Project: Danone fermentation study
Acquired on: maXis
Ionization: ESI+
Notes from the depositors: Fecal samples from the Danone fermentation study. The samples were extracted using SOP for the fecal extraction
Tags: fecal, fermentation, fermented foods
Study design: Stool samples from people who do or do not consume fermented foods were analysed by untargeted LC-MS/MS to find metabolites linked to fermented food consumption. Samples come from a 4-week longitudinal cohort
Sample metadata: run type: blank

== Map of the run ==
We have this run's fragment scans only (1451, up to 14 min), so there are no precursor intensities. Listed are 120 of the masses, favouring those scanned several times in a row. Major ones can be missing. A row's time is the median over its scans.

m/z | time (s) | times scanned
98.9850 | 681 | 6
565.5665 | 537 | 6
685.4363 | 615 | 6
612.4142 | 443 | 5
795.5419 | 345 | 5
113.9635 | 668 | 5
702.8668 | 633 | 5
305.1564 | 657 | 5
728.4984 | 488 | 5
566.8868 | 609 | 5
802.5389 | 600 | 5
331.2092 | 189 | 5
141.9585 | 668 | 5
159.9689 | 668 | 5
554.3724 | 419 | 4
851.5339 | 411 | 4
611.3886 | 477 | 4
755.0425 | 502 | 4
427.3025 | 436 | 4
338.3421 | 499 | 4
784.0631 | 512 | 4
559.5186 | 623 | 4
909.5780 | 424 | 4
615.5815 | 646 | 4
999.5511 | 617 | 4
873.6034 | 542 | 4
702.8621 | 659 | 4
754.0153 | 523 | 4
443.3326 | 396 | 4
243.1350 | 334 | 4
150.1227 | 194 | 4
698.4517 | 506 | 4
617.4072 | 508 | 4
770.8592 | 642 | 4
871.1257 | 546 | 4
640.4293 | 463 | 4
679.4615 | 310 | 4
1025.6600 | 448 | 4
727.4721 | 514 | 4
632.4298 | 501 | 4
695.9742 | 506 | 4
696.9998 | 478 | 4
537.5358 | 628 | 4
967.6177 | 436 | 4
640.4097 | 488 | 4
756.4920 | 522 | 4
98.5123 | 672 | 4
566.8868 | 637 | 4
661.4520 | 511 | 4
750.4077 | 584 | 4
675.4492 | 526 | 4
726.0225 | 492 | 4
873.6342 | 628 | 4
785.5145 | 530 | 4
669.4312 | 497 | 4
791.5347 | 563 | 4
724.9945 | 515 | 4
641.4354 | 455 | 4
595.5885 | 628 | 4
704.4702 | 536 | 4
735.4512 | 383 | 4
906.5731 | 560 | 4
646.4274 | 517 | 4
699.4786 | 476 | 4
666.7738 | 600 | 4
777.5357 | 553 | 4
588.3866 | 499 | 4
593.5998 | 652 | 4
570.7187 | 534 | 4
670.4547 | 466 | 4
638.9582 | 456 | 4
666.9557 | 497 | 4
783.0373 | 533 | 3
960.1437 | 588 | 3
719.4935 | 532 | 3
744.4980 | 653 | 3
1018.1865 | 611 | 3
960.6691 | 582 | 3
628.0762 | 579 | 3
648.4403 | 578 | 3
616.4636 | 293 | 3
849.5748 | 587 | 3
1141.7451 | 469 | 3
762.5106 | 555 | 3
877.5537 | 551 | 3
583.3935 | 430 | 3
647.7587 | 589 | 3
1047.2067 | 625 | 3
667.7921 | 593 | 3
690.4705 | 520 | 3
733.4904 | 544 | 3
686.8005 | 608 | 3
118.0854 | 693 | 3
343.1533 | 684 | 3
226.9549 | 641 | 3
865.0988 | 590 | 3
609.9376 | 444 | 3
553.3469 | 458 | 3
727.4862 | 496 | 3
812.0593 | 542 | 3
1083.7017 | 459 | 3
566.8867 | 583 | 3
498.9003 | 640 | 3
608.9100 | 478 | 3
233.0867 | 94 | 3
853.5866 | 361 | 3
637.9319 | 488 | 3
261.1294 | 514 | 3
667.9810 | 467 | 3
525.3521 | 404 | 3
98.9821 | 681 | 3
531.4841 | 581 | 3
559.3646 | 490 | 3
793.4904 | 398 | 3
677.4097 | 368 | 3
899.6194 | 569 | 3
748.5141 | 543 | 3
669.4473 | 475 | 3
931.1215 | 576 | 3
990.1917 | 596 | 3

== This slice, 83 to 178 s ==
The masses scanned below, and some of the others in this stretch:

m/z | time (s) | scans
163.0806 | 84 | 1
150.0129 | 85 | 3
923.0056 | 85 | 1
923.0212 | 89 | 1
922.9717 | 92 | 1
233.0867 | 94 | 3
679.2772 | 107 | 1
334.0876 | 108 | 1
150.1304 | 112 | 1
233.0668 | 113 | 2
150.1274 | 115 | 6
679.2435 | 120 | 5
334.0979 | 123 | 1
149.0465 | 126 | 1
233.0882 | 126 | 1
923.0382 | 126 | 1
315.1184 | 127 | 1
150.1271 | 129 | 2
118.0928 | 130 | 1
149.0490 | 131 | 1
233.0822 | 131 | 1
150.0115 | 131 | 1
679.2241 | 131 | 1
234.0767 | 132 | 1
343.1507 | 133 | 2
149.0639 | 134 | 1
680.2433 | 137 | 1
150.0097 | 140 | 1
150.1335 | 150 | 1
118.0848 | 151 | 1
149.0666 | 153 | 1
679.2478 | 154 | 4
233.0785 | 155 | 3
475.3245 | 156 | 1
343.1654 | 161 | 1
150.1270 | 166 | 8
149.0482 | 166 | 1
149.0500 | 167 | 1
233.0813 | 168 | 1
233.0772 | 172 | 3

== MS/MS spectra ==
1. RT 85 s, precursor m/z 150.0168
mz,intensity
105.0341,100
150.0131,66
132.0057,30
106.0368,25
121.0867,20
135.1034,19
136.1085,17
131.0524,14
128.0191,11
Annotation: Losses from the precursor: H2O to 132.0057.

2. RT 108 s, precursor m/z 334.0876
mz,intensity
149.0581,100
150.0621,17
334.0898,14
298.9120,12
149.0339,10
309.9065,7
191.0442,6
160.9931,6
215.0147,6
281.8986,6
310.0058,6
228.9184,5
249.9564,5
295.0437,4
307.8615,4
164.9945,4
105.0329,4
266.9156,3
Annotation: Candidate ion formulas, none certain: C11H16N3O9+ 0.08.

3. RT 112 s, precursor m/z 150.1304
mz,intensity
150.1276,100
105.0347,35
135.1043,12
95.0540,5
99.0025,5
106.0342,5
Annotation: Ion formula probably C10H16N+.

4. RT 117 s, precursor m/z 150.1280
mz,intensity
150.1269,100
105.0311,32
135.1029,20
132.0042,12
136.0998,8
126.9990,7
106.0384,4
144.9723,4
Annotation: Ion formula probably C10H16N+.

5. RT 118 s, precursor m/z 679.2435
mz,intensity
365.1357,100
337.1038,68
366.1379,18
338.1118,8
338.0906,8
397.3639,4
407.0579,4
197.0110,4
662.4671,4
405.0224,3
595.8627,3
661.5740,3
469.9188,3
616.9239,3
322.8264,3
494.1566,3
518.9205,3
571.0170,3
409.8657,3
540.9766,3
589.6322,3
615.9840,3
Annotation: Ion formula probably C35H35N8O5S+. This scan alone may not settle the call.
Possible structures for C35H34N8O5S [M+H]+ (probability): [C-]#[N+]C(=Cc1cc2c(s1)-c1ccc(N(C)CCOC(=O)NCc3ccc(COc4nc(N)nc5nc[nH]c45)cc3)cc1C2(C)C)C(=O)OC, p=19% | COC(=O)C(C#N)=Cc1cc2c(s1)-c1ccc(N(C)CCOC(=O)NCc3ccc(COc4nc(N)nc5nc[nH]c45)cc3)cc1C2(C)C, p=10% | not listed, p=71%

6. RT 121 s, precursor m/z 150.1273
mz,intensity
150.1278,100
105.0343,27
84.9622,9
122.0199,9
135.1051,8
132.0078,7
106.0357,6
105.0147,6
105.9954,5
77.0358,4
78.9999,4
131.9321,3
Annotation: Ion formula probably C10H16N+.

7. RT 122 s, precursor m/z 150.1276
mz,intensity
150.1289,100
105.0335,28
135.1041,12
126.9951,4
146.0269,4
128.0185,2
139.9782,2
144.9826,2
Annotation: Ion formula probably C10H16N+. This scan alone may not settle the call.

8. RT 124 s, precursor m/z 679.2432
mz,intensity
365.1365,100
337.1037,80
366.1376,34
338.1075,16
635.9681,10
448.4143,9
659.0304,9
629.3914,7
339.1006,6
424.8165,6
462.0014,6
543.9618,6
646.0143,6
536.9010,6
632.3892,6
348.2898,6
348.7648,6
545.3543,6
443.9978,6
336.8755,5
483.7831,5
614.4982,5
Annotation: Ion formula probably C35H35N8O5S+. This scan alone may not settle the call.
Possible structures for C35H34N8O5S [M+H]+ (probability): [C-]#[N+]C(=Cc1cc2c(s1)-c1ccc(N(C)CCOC(=O)NCc3ccc(COc4nc(N)nc5nc[nH]c45)cc3)cc1C2(C)C)C(=O)OC, p=19% | COC(=O)C(C#N)=Cc1cc2c(s1)-c1ccc(N(C)CCOC(=O)NCc3ccc(COc4nc(N)nc5nc[nH]c45)cc3)cc1C2(C)C, p=10% | not listed, p=71%

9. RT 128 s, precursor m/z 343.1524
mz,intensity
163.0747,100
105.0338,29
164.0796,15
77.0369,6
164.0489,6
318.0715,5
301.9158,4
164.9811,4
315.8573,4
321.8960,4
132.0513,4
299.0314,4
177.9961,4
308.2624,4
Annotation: Tentatively Di(propylene glycol) dibenzoate, CC(COCC(C)OC(=O)c1ccccc1)OC(=O)c1ccccc1 or a related isomer (C20H22O5, [M+H]+). This scan alone may not settle the call.
Possible structures for C20H22O5 [M+H]+ (probability): Di(propylene glycol) dibenzoate, CC(COCC(C)OC(=O)c1ccccc1)OC(=O)c1ccccc1, p=40% | 2-(2-benzoyloxypropoxy)propyl benzoate, CC(COC(=O)c1ccccc1)OCC(C)OC(=O)c1ccccc1, p=6% | 3-(3-benzoyloxypropoxy)propyl benzoate, O=C(OCCCOCCCOC(=O)c1ccccc1)c1ccccc1, p=4% | not listed, p=50%
Assigned peaks: 163.0747: C10H11O2+ loss of C10H12O3 | 105.0338: C7H5O+

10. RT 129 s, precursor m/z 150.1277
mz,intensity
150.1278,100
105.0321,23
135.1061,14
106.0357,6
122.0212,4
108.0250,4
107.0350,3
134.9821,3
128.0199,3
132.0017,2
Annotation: Ion formula probably C10H16N+. This scan alone may not settle the call.

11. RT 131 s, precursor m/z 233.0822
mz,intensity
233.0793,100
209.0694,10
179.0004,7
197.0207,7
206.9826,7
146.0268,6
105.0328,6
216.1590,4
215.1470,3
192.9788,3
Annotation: Ion formula probably C13H13O4+. This scan alone may not settle the call.

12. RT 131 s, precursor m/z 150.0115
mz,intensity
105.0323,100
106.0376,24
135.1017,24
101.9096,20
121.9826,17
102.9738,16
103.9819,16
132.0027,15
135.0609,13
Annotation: Candidate ion formulas, none certain: C6H4N3S+ 0.13.

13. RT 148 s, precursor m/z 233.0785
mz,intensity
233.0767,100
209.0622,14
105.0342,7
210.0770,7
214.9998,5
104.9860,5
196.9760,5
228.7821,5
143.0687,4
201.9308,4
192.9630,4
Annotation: Composition C11H14NaO4+; not identified further. Another ion of the same compound would help confirm this.

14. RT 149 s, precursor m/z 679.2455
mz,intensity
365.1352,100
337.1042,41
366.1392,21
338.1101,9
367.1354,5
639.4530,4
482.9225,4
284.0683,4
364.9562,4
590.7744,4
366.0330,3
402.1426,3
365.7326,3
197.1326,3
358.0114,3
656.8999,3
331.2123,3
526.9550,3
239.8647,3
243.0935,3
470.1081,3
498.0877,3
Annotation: Unassigned.

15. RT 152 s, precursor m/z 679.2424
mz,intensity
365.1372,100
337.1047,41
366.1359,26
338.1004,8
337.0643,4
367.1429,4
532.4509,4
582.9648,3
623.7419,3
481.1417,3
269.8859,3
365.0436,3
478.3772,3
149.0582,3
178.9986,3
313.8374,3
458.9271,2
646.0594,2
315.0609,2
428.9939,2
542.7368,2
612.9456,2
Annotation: Candidate ion formulas, none certain: C23H44N4O17P+ 0.22.

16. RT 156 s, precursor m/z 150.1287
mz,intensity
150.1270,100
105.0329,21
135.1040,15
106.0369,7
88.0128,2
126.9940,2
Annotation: Ion formula probably C10H16N+.

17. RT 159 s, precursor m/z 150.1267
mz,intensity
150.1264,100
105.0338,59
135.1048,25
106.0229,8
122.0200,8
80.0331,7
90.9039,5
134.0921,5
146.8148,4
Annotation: Ion formula probably C10H16N+. This scan alone may not settle the call.

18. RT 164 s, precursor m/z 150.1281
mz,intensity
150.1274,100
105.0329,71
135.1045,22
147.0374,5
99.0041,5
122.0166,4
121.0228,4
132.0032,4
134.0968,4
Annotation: Ion formula probably C10H16N+.

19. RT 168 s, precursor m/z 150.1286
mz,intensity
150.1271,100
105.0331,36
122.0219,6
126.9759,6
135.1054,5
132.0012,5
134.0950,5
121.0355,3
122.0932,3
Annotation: Ion formula probably C10H16N+.

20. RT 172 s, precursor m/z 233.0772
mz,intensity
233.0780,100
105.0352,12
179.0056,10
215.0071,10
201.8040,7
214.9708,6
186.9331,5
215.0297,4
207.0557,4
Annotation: Ion formula probably C11H14NaO4+. Another ion of the same compound would help confirm this.

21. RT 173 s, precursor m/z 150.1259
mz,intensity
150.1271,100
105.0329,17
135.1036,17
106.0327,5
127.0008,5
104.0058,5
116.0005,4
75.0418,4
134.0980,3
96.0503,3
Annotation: Ion formula probably C10H16N+.

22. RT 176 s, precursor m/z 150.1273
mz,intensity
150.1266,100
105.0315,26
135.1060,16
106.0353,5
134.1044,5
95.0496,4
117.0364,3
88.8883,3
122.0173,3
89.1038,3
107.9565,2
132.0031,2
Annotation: Ion formula probably C10H16N+. This scan alone may not settle the call.

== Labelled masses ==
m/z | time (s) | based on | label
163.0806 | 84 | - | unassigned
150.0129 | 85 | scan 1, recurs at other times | unassigned (perhaps background, or a peak's tail)
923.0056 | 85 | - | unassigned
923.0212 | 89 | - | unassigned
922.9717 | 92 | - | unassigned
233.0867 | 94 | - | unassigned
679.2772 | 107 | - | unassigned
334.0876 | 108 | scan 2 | unassigned
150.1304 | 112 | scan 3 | tentatively C10H16N+
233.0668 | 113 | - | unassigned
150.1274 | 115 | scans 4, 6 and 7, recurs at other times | tentatively C10H16N+ (perhaps background, or a peak's tail)
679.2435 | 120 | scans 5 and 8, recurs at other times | tentatively C35H35N8O5S+ (perhaps background, or a peak's tail)
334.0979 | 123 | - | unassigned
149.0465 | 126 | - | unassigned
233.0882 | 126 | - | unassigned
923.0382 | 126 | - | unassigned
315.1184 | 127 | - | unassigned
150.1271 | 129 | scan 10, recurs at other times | tentatively C10H16N+ (perhaps background, or a peak's tail)
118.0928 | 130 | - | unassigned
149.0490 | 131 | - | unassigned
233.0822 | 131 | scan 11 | tentatively C13H13O4+
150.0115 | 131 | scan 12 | unassigned
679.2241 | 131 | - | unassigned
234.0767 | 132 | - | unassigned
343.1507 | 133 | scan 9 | tentatively Di(propylene glycol) dibenzoate or an isomer, C20H22O5 [M+H]+, usually a lab contaminant
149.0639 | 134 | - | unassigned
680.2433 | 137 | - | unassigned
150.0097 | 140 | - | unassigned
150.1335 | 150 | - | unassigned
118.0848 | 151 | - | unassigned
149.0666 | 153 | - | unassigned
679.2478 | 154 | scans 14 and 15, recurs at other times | unassigned (perhaps background, or a peak's tail)
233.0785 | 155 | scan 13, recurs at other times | probably C11H14NaO4+ (perhaps background, or a peak's tail)
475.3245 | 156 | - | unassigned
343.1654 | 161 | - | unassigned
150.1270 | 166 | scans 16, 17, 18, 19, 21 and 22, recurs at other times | tentatively C10H16N+ (perhaps background, or a peak's tail)
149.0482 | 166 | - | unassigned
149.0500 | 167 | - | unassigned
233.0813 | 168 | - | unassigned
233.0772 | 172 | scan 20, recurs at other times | tentatively C11H14NaO4+ (perhaps background, or a peak's tail)